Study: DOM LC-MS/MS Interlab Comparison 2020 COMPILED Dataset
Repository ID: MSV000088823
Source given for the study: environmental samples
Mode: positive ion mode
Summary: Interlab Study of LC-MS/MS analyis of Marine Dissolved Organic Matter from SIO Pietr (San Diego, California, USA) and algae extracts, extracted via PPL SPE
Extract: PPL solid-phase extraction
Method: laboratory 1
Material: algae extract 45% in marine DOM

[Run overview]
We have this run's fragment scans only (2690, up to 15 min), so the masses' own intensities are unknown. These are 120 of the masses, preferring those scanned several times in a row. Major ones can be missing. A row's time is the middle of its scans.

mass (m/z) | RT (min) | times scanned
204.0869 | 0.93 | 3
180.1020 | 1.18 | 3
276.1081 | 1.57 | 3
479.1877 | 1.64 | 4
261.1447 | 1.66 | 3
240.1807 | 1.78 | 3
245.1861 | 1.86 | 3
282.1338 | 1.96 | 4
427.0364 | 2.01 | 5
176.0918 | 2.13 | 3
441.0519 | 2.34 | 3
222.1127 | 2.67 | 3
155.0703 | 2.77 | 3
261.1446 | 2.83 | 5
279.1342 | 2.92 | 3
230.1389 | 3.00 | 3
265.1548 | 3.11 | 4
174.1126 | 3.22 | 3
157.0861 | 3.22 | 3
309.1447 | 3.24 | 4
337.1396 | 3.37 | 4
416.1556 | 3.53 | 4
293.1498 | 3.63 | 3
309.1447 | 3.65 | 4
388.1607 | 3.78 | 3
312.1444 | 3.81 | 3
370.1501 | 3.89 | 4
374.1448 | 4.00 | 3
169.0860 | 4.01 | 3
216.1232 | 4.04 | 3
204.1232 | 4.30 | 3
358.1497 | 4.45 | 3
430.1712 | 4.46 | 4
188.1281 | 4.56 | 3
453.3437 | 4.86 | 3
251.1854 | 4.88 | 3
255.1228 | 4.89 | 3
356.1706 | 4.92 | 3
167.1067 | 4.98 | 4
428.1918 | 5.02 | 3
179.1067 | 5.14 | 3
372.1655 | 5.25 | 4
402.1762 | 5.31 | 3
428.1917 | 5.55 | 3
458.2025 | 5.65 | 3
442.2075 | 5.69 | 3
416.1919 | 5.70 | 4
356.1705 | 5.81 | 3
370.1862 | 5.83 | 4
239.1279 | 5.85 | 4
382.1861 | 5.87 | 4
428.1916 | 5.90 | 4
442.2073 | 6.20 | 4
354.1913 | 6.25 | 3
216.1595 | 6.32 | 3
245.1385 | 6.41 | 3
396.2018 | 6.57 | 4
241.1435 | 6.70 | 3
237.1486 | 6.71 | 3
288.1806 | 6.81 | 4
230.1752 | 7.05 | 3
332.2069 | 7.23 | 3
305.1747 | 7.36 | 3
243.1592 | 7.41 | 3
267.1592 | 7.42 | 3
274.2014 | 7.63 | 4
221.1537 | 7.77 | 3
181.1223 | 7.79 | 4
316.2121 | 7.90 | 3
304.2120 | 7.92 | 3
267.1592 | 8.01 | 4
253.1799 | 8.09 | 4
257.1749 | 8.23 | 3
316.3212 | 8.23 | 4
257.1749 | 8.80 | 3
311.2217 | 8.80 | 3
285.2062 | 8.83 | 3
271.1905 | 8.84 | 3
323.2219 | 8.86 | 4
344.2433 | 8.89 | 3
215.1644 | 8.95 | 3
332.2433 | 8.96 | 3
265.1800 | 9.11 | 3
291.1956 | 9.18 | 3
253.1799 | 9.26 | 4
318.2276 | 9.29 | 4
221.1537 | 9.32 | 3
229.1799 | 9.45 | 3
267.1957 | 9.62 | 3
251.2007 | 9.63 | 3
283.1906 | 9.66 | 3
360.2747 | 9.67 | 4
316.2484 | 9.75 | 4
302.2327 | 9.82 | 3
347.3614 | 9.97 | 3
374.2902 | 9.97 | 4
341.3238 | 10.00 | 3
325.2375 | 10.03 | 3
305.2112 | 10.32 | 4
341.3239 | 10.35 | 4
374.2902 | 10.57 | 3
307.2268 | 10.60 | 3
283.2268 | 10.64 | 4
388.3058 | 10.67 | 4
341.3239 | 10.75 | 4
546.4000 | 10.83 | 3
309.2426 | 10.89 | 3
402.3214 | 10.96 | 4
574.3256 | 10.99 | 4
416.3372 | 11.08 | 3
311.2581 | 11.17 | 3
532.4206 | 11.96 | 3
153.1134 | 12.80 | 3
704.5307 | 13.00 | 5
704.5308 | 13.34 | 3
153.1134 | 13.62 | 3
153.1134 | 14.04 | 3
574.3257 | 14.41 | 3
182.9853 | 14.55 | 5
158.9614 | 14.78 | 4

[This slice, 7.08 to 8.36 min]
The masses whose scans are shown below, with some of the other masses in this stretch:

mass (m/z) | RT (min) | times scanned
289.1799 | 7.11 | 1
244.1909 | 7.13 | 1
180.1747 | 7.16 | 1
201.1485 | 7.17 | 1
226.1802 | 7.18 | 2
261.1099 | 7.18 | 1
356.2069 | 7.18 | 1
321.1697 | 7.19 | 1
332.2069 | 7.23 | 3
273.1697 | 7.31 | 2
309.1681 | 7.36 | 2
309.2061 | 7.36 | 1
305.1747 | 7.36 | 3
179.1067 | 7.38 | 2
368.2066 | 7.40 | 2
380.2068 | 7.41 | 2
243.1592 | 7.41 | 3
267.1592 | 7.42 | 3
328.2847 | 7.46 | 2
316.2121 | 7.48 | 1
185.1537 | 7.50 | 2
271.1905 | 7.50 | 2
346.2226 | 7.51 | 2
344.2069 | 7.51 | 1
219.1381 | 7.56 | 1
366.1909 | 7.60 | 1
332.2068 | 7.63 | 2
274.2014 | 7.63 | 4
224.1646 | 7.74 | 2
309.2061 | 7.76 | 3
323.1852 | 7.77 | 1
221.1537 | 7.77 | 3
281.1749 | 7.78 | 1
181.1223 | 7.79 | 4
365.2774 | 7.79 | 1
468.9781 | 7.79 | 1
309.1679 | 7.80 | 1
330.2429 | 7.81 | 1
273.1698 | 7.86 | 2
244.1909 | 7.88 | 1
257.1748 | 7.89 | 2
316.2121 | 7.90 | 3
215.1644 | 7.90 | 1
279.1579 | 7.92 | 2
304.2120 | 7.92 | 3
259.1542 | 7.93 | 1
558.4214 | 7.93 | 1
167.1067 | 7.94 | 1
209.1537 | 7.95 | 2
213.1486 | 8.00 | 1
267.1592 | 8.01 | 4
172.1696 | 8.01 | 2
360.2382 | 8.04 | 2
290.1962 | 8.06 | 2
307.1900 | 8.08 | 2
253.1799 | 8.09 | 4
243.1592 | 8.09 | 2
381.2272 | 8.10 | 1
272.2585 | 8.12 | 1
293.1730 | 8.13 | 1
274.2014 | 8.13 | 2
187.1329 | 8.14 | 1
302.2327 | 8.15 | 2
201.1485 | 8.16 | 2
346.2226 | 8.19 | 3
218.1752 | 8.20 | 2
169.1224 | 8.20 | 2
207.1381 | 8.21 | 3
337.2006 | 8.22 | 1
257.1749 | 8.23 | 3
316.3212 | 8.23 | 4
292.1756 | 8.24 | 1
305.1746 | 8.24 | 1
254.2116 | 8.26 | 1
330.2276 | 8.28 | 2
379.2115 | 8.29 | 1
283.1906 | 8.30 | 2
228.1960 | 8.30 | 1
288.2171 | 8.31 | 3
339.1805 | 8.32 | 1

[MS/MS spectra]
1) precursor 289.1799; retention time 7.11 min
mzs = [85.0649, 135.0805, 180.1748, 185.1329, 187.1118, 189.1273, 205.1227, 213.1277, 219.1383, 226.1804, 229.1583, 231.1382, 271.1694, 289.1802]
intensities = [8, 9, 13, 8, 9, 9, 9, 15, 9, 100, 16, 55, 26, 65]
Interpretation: Composition C18H25O3+; not identified further.

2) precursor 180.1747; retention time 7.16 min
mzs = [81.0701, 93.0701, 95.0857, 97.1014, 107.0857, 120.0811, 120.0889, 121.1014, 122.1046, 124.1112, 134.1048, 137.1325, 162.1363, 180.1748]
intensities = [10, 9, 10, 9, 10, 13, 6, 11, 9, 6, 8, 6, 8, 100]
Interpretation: Composition C12H22N+; not identified further. May be an in-source fragment. (p = 1.00).
Peak assignments: 180.1748 precursor; 137.1325 C10H17+; 124.1112 C8H14N+; 107.0857 C8H11+; 97.1014 C7H13+; 95.0857 C7H11+; 93.0701 C7H9+; 81.0701 C6H9+

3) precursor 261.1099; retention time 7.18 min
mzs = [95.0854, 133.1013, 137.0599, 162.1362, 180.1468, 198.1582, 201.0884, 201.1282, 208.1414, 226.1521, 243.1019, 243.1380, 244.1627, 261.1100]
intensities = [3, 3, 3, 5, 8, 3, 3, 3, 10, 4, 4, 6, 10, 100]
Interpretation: Best ion formula, uncertain: C13H18NaO4+. A better scan would help confirm this.

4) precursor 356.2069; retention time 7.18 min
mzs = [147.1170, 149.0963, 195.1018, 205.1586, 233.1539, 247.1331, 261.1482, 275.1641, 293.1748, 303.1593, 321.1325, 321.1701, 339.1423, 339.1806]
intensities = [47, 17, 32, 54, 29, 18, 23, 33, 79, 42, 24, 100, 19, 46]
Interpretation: C18H30NO6+; most likely C18H26O6 as [M+NH4]+. No structure assigned. (p = 0.98).
Peak assignments: 339.1806 C18H27O6+; 321.1701 C18H25O5+; 303.1593 C18H23O4+; 293.1748 C17H25O4+; 275.1641 C17H23O3+; 261.1482 C16H21O3+; 247.1331 C15H19O3+; 233.1539 C15H21O2+; 205.1586 C14H21O+; 195.1018 C11H15O3+; 149.0963 C10H13O+; 147.1170 C11H15+

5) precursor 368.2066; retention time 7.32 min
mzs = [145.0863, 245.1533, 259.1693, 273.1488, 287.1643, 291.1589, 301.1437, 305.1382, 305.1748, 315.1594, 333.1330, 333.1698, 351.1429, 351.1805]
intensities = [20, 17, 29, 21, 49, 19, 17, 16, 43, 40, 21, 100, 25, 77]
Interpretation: C19H30NO6+; most likely C19H26O6 as [M+NH4]+. No structure assigned. (p = 0.96).
Peak assignments: 351.1805 C19H27O6+; 333.1698 C19H25O5+; 315.1594 C19H23O4+; 305.1748 C18H25O4+; 305.1382 C17H21O5+; 301.1437 C18H21O4+; 291.1589 C17H23O4+; 287.1643 C18H23O3+; 273.1488 C17H21O3+; 259.1693 C17H23O2+; 245.1533 C16H21O2+; 145.0863 C7H13O3+

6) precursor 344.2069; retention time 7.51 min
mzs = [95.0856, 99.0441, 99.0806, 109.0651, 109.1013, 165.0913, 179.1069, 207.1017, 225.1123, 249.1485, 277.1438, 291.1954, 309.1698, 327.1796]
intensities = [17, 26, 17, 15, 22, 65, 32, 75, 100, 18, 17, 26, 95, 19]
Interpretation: C17H30NO6+; most likely C17H26O6 as [M+NH4]+. No structure assigned. (p = 0.94).
Peak assignments: 327.1796 C17H27O6+; 309.1698 C17H25O5+; 277.1438 C16H21O4+; 249.1485 C15H21O3+; 225.1123 C12H17O4+; 179.1069 C11H15O2+; 165.0913 C10H13O2+; 109.1013 C8H13+; 109.0651 C7H9O+; 99.0806 C6H11O+; 99.0441 C5H7O2+; 95.0856 C7H11+

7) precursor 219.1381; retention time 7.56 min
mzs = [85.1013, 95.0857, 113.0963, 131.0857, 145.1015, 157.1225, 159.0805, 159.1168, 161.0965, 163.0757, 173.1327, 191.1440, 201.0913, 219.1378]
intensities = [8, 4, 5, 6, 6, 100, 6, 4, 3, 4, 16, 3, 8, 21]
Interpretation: Composition C14H19O2+; not identified further.

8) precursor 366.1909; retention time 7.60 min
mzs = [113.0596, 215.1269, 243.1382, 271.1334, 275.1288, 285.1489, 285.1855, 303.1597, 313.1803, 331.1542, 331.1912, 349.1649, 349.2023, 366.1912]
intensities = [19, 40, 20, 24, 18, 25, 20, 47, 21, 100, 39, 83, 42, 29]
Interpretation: C19H28NO6+; most likely C19H24O6 as [M+NH4]+. No structure assigned. (p = 0.92).
Peak assignments: 366.1912 precursor; 349.1649 C19H25O6+; 331.1542 C19H23O5+; 303.1597 C18H23O4+; 285.1489 C18H21O3+; 275.1288 C16H19O4+; 271.1334 C17H19O3+; 243.1382 C16H19O2+; 113.0596 C6H9O2+

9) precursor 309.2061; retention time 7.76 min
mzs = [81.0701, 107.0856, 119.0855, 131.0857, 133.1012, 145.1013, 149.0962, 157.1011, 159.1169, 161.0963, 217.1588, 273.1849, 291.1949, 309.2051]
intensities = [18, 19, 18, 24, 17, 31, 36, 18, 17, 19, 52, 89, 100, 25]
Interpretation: [M+H]+ of C18H28O4; a weak lead is 16-B1-PhytoP (LMFA02030004), CCC(O)C=CC1=C(CCCCCCCC(=O)O)C(=O)CC1 or something close to it. (p = 0.51).
Peak assignments: 309.2051 precursor; 291.1949 C18H27O3+; 273.1849 C18H25O2+; 217.1588 C15H21O+; 161.0963 C11H13O+; 159.1169 C12H15+; 157.1011 C12H13+; 149.0962 C10H13O+; 145.1013 C11H13+; 133.1012 C10H13+; 131.0857 C10H11+; 119.0855 C9H11+; 107.0856 C8H11+; 81.0701 C6H9+

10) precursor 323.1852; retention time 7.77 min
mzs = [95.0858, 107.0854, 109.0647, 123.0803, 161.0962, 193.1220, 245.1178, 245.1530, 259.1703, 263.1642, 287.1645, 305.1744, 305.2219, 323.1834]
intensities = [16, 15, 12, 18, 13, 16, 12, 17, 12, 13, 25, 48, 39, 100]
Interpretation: Mass differences fit H2O to 305.1744, 2 H2O to 287.1645, C2H4O2 to 263.1642, CH2O2 + H2O to 259.1703. By mass alone: 123.0803 C8H11O+, 109.0647 C7H9O+, 107.0854 C8H11+, 95.0858 C7H11+. No confident formula. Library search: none.

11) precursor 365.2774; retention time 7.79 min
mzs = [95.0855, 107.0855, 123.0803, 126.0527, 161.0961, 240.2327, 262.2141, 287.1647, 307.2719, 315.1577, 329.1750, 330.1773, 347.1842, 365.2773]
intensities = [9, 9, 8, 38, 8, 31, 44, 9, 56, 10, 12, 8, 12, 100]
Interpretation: [M+Na]+ of C19H38N2O3; a weak lead is Lauramidopropyl betaine, CCCCCCCCCCCC(=O)NCCC[N+](C)(C)CC(=O)[O-] or something close to it. The call may need more than this one scan. (p = 0.64).
Peak assignments: 365.2773 precursor; 307.2719 C17H36N2NaO+; 262.2141 C15H29NNaO+; 240.2327 C15H30NO+; 161.0961 C11H13O+; 126.0527 C4H9NNaO2+; 123.0803 C8H11O+; 107.0855 C8H11+; 95.0855 C7H11+

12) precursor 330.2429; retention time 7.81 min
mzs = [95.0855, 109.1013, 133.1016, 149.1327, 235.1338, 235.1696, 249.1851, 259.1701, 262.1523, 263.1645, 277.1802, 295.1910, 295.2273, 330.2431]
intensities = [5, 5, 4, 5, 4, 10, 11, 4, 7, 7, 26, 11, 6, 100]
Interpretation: Best ion formula, uncertain: C21H32NO2+. (p = 0.69).
Peak assignments: 330.2431 precursor; 259.1701 C17H23O2+; 249.1851 C16H25O2+; 235.1696 C15H23O2+; 149.1327 C11H17+; 133.1016 C10H13+; 109.1013 C8H13+; 95.0855 C7H11+

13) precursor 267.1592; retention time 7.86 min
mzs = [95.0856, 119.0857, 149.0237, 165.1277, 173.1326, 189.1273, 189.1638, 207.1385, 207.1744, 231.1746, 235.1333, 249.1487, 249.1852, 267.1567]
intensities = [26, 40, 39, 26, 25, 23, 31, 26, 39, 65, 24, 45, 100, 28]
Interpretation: Composition C15H23O4+; not identified further. (p = 1.00).
Peak assignments: 267.1567 precursor; 249.1487 C15H21O3+; 235.1333 C14H19O3+; 207.1385 C13H19O2+; 189.1638 C14H21+; 189.1273 C13H17O+; 173.1326 C13H17+; 165.1277 C11H17O+; 119.0857 C9H11+; 95.0856 C7H11+

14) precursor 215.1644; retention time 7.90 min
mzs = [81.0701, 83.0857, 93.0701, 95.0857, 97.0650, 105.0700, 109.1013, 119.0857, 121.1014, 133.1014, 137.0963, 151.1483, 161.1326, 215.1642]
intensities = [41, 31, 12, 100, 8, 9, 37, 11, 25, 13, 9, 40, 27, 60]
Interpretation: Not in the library, but it fragments like 3-Hydroxydecanoic acid (CCCCCCCC(O)CC(=O)O) offset by +26.0157 = +C2H2. So [M+H]+ of C12H22O3. The scaffold is a hypothesis.
Peak assignments: 215.1642 precursor; 161.1326 C12H17+; 137.0963 C9H13O+; 133.1014 C10H13+; 119.0857 C9H11+; 109.1013 C8H13+; 105.0700 C8H9+; 97.0650 C6H9O+; 95.0857 C7H11+; 93.0701 C7H9+; 83.0857 C6H11+; 81.0701 C6H9+

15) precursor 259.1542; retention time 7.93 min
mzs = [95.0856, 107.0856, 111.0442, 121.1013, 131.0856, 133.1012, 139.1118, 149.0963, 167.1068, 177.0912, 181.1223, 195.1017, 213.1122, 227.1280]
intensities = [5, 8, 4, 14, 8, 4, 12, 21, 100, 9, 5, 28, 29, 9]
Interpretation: [M+H]+ of C13H22O5; a weak lead is dimethyl 4-oxoundecanedioate, COC(=O)CCCCCCC(=O)CCC(=O)OC or something close to it. (p = 0.51).
Peak assignments: 227.1280 C12H19O4+; 213.1122 C11H17O4+; 195.1017 C11H15O3+; 181.1223 C11H17O2+; 177.0912 C11H13O2+; 167.1068 C10H15O2+; 149.0963 C10H13O+; 139.1118 C9H15O+; 133.1012 C10H13+; 131.0856 C10H11+; 107.0856 C8H11+; 95.0856 C7H11+
Chance of each structure for C13H22O5 [M+H]+: dimethyl 4-oxoundecanedioate, COC(=O)CCCCCCC(=O)CCC(=O)OC (0.14); something else (0.86)

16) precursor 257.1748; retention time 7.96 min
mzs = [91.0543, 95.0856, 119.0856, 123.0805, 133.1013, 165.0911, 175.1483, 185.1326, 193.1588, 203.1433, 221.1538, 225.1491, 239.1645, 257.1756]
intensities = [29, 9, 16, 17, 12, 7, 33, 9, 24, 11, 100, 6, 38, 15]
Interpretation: C14H25O4+; most likely C14H24O4 as [M+H]+. No structure assigned. (p = 0.93). Class: Fatty Acyls.
Peak assignments: 257.1756 precursor; 239.1645 C14H23O3+; 225.1491 C13H21O3+; 221.1538 C14H21O2+; 203.1433 C14H19O+; 193.1588 C13H21O+; 185.1326 C14H17+; 175.1483 C13H19+; 133.1013 C10H13+; 123.0805 C8H11O+; 119.0856 C9H11+; 95.0856 C7H11+; 91.0543 C7H7+

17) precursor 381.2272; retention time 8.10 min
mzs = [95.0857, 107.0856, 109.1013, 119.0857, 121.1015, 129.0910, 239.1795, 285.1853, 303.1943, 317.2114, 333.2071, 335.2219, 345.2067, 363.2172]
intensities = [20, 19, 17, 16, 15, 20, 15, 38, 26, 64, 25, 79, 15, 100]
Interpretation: C21H33O6+; most likely C21H32O6 as [M+H]+. No structure assigned. (p = 0.83).
Peak assignments: 363.2172 C21H31O5+; 345.2067 C21H29O4+; 335.2219 C20H31O4+; 333.2071 C20H29O4+; 317.2114 C20H29O3+; 285.1853 C19H25O2+; 239.1795 C18H23+; 129.0910 C7H13O2+; 119.0857 C9H11+; 109.1013 C8H13+; 107.0856 C8H11+; 95.0857 C7H11+

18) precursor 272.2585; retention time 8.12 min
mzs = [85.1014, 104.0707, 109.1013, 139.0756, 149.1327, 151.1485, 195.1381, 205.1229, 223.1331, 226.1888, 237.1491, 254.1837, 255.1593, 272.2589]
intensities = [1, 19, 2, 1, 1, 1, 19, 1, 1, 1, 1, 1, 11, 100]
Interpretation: Composition C16H34NO2+; not identified further.

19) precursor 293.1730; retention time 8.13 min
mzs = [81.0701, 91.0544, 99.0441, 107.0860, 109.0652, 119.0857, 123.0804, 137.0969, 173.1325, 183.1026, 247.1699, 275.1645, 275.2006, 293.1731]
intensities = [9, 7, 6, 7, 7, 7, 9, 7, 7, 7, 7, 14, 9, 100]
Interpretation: Best ion formula, uncertain: C15H26NaO4+. Another ion of the same compound would help confirm this. (p = 0.60).
Peak assignments: 293.1731 precursor; 183.1026 C10H15O3+; 173.1325 C13H17+; 137.0969 C9H13O+; 123.0804 C8H11O+; 119.0857 C9H11+; 109.0652 C7H9O+; 107.0860 C8H11+; 99.0441 C5H7O2+; 91.0544 C7H7+; 81.0701 C6H9+

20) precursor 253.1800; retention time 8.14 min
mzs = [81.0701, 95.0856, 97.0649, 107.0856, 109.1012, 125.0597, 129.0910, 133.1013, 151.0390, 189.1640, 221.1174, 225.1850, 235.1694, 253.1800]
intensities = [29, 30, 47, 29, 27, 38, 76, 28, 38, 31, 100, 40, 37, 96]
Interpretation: Composition C15H25O3+; not identified further. (p = 1.00).
Peak assignments: 253.1800 precursor; 235.1694 C15H23O2+; 225.1850 C14H25O2+; 189.1640 C14H21+; 133.1013 C10H13+; 129.0910 C7H13O2+; 125.0597 C7H9O2+; 109.1012 C8H13+; 107.0856 C8H11+; 97.0649 C6H9O+; 95.0856 C7H11+; 81.0701 C6H9+

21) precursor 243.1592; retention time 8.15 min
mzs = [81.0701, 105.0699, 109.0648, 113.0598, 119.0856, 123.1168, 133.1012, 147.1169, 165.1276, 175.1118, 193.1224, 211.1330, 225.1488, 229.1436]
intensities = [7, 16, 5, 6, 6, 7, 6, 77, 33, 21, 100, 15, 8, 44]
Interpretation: A weak lead: FA 12:2;O2 methyl ester, C13H22O4, [M+H]+. (p = 0.54).
Peak assignments: 229.1436 C12H21O4+; 225.1488 C13H21O3+; 211.1330 C12H19O3+; 193.1224 C12H17O2+; 175.1118 C12H15O+; 165.1276 C11H17O+; 147.1169 C11H15+; 133.1012 C10H13+; 123.1168 C9H15+; 119.0856 C9H11+; 113.0598 C6H9O2+; 109.0648 C7H9O+; 105.0699 C8H9+; 81.0701 C6H9+

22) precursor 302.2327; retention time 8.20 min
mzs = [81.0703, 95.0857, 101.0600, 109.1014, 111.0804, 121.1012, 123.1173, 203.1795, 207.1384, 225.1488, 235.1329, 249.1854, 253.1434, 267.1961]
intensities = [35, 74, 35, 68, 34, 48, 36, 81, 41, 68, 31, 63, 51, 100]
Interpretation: C16H32NO4+; most likely C16H28O4 as [M+NH4]+. No structure assigned. (p = 0.88).
Peak assignments: 267.1961 C16H27O3+; 249.1854 C16H25O2+; 225.1488 C13H21O3+; 207.1384 C13H19O2+; 203.1795 C15H23+; 123.1173 C9H15+; 111.0804 C7H11O+; 109.1014 C8H13+; 101.0600 C5H9O2+; 95.0857 C7H11+; 81.0703 C6H9+

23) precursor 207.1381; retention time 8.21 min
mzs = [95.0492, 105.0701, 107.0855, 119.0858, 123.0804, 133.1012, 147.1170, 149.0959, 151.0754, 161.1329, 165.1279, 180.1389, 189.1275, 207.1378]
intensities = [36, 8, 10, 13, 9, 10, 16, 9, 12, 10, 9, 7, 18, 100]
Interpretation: Composition C13H19O2+; not identified further. (p = 1.00).
Peak assignments: 207.1378 precursor; 189.1275 C13H17O+; 165.1279 C11H17O+; 161.1329 C12H17+; 151.0754 C9H11O2+; 149.0959 C10H13O+; 147.1170 C11H15+; 133.1012 C10H13+; 123.0804 C8H11O+; 119.0858 C9H11+; 107.0855 C8H11+; 105.0701 C8H9+; 95.0492 C6H7O+

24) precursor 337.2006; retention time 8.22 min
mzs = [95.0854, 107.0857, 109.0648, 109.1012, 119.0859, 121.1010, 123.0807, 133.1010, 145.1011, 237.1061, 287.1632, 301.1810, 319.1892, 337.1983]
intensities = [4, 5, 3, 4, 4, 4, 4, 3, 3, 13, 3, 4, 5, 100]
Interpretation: Mass differences fit H2O to 319.1892. By mass alone: 145.1011 C11H13+, 133.1010 C10H13+, 123.0807 C8H11O+, 119.0859 C9H11+, 109.1012 C8H13+, 109.0648 C7H9O+, 107.0857 C8H11+, 95.0854 C7H11+. No confident formula. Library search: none.

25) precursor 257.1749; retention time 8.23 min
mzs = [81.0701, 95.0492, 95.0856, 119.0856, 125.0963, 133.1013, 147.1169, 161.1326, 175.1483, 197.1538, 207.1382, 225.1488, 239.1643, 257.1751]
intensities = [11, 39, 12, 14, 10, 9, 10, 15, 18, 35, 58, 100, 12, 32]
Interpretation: Composition C14H25O4+; not identified further. (p = 1.00).
Peak assignments: 257.1751 precursor; 239.1643 C14H23O3+; 225.1488 C13H21O3+; 207.1382 C13H19O2+; 197.1538 C12H21O2+; 175.1483 C13H19+; 161.1326 C12H17+; 147.1169 C11H15+; 133.1013 C10H13+; 125.0963 C8H13O+; 119.0856 C9H11+; 95.0856 C7H11+; 95.0492 C6H7O+; 81.0701 C6H9+

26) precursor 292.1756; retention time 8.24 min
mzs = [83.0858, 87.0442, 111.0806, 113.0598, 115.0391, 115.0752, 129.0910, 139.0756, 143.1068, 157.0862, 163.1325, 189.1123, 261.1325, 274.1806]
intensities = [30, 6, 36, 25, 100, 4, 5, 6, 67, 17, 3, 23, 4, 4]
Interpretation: C13H26NO6+; most likely C13H22O6 as [M+NH4]+. No structure assigned. (p = 0.89).
Peak assignments: 189.1123 C9H17O4+; 157.0862 C8H13O3+; 143.1068 C8H15O2+; 139.0756 C8H11O2+; 129.0910 C7H13O2+; 115.0391 C5H7O3+; 113.0598 C6H9O2+; 111.0806 C7H11O+; 87.0442 C4H7O2+; 83.0858 C6H11+

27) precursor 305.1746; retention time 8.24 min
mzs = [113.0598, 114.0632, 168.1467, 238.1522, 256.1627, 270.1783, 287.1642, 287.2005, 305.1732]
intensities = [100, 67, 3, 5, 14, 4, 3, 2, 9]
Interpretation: Composition C18H25O4+; not identified further. A better scan would help confirm this. (p = 0.98).
Peak assignments: 305.1732 precursor; 113.0598 C6H9O2+
Chance of each structure for C18H24O4 [M+H]+: CC1CCC2C3=C1C(=O)OC3(O)C1(C)CC(=O)CC1CC2C (0.13); something else (0.87)

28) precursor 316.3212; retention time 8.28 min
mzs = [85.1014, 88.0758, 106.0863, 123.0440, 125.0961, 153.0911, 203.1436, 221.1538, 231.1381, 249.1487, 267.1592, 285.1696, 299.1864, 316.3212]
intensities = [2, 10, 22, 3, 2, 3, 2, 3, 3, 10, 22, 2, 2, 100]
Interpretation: Composition C19H42NO2+; not identified further.

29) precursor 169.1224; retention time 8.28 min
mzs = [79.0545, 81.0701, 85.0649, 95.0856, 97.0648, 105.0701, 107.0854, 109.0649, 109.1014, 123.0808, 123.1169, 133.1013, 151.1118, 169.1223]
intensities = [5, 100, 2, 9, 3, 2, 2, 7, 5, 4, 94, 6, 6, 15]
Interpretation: Composition C10H17O2+; not identified further. May be an in-source fragment. (p = 1.00).
Peak assignments: 169.1223 precursor; 151.1118 C10H15O+; 133.1013 C10H13+; 123.1169 C9H15+; 109.1014 C8H13+; 109.0649 C7H9O+; 95.0856 C7H11+; 81.0701 C6H9+; 79.0545 C6H7+

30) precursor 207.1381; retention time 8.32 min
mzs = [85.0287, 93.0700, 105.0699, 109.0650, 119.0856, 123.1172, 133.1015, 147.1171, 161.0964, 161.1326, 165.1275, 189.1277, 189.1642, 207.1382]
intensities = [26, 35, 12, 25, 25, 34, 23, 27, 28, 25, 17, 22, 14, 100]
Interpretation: Composition C13H19O2+; not identified further. (p = 0.99).
Peak assignments: 207.1382 precursor; 189.1277 C13H17O+; 165.1275 C11H17O+; 161.1326 C12H17+; 161.0964 C11H13O+; 147.1171 C11H15+; 133.1015 C10H13+; 123.1172 C9H15+; 119.0856 C9H11+; 109.0650 C7H9O+; 105.0699 C8H9+; 93.0700 C7H9+; 85.0287 C4H5O2+

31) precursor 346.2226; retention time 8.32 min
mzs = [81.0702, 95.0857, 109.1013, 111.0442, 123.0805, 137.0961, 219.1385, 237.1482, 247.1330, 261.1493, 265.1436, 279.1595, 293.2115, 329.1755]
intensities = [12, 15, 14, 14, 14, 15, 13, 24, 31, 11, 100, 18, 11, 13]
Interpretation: C17H32NO6+; most likely C17H28O6 as [M+NH4]+. No structure assigned. (p = 0.98).
Peak assignments: 279.1595 C16H23O4+; 265.1436 C15H21O4+; 261.1493 C16H21O3+; 247.1330 C15H19O3+; 237.1482 C14H21O3+; 219.1385 C14H19O2+; 137.0961 C9H13O+; 123.0805 C8H11O+; 111.0442 C6H7O2+; 109.1013 C8H13+; 95.0857 C7H11+; 81.0702 C6H9+

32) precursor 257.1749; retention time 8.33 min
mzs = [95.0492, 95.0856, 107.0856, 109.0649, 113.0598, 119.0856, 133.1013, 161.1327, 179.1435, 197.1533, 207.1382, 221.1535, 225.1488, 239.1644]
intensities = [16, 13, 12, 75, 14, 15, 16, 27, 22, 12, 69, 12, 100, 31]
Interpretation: C14H25O4+; most likely C14H24O4 as [M+H]+. No structure assigned. (p = 0.97).
Peak assignments: 239.1644 C14H23O3+; 225.1488 C13H21O3+; 221.1535 C14H21O2+; 207.1382 C13H19O2+; 197.1533 C12H21O2+; 179.1435 C12H19O+; 161.1327 C12H17+; 133.1013 C10H13+; 119.0856 C9H11+; 113.0598 C6H9O2+; 109.0649 C7H9O+; 107.0856 C8H11+; 95.0856 C7H11+; 95.0492 C6H7O+

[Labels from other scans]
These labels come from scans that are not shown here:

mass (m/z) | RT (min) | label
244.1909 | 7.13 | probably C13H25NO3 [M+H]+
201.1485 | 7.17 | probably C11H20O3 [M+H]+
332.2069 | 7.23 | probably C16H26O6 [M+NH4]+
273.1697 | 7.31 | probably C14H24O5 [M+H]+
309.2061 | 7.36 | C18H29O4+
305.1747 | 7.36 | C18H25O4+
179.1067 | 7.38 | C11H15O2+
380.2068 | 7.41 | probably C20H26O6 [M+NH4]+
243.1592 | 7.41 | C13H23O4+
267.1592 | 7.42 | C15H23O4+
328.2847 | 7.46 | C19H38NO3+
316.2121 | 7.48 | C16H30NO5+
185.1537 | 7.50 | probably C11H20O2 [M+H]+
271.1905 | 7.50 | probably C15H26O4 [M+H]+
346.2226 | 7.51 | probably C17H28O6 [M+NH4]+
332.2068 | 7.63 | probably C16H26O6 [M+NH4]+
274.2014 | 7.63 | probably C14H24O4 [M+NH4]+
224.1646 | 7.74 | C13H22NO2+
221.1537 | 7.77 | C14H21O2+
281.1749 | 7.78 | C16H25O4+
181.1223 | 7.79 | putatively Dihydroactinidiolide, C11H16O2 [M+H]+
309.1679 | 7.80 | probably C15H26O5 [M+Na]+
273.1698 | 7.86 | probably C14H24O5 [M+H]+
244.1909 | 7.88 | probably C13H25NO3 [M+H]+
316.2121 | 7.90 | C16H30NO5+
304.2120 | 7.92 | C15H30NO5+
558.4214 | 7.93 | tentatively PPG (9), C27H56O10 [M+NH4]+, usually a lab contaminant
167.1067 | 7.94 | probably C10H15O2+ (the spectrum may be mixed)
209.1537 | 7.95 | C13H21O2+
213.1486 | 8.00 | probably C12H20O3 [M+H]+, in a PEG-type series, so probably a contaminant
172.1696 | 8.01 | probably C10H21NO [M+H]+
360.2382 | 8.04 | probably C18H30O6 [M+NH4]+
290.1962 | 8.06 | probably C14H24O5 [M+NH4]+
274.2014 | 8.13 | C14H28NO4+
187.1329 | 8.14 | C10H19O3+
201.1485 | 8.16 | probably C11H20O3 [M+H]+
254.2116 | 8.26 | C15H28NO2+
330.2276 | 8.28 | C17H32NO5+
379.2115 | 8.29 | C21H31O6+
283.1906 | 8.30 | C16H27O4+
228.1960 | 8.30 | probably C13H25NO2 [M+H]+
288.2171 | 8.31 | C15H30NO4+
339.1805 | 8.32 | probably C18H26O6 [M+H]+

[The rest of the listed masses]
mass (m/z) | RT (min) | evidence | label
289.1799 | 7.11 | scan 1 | probably C18H25O3+
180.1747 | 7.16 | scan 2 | C12H22N+
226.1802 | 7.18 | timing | probably [M+H-H2O]+ of the molecule that gives 244.1909 (C13H25NO3)
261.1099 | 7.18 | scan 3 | tentatively C13H18NaO4+
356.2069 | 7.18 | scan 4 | probably C18H26O6 [M+NH4]+
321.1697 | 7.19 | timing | probably [M+H-H2O]+ of the molecule that gives 356.2069 (C18H26O6)
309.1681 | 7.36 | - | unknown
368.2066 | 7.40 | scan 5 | probably C19H26O6 [M+NH4]+
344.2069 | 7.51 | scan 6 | probably C17H26O6 [M+NH4]+
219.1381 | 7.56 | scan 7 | probably C14H19O2+
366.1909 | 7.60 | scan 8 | probably C19H24O6 [M+NH4]+
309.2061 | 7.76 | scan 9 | tentatively 16-B1-PhytoP (LMFA02030004) or an isomer, C18H28O4 [M+H]+
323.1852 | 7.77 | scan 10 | unknown
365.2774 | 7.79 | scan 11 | tentatively Lauramidopropyl betaine or an isomer, C19H38N2O3 [M+Na]+, usually a lab contaminant
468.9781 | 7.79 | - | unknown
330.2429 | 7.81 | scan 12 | tentatively C21H32NO2+
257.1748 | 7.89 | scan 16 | probably C14H24O4 [M+H]+, in a PEG-type series, so probably a contaminant
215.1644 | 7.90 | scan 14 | probably C12H22O3 [M+H]+
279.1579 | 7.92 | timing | probably [M+Na]+ of the molecule that gives 257.1748 (C14H24O4), in a PEG-type series, so probably a contaminant
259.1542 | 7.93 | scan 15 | tentatively dimethyl 4-oxoundecanedioate or an isomer, C13H22O5 [M+H]+
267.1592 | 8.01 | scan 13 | C15H23O4+
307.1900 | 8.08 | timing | probably [M+H-2H2O]+ of the molecule that gives 360.2382 (C18H30O6)
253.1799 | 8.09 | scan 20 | C15H25O3+
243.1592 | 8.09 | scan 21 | tentatively FA 12:2;O2 methyl ester, C13H22O4 [M+H]+
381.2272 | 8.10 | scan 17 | probably C21H32O6 [M+H]+
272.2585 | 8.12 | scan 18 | probably C16H34NO2+
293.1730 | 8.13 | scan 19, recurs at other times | tentatively C15H26NaO4+ (perhaps background, or a peak's tail)
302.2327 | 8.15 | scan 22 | probably C16H28O4 [M+NH4]+
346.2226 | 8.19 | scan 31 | probably C17H28O6 [M+NH4]+
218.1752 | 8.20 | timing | probably [M+NH4]+ of the molecule that gives 201.1485 (C11H20O3)
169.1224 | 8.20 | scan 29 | C10H17O2+, in a PEG-type series, so probably a contaminant
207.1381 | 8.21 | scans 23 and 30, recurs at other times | C13H19O2+ (perhaps background, or a peak's tail)
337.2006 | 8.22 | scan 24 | unknown
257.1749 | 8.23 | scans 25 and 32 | probably C14H24O4 [M+H]+, in a PEG-type series, so probably a contaminant
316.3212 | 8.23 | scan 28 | probably C19H42NO2+
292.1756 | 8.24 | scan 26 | probably C13H22O6 [M+NH4]+
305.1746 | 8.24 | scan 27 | probably C18H25O4+

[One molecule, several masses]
- At 7.13 min, 2 masses probably come from one molecule, C13H25NO3: 244.1909 [M+H]+ and 226.1802 [M+H-H2O]+.
- At 7.18 min, 2 masses probably come from one molecule, C18H26O6: 356.2069 [M+NH4]+ and 321.1697 [M+H-H2O]+.
- At 7.89 min, 2 masses probably come from one molecule, C14H24O4, in a PEG-type series, so probably a contaminant: 257.1748 [M+H]+ and 279.1579 [M+Na]+.
- At 8.04 min, 2 masses probably come from one molecule, C18H30O6: 360.2382 [M+NH4]+ and 307.1900 [M+H-2H2O]+.
- At 8.16 min, 2 masses probably come from one molecule, C11H20O3: 201.1485 [M+H]+ and 218.1752 [M+NH4]+.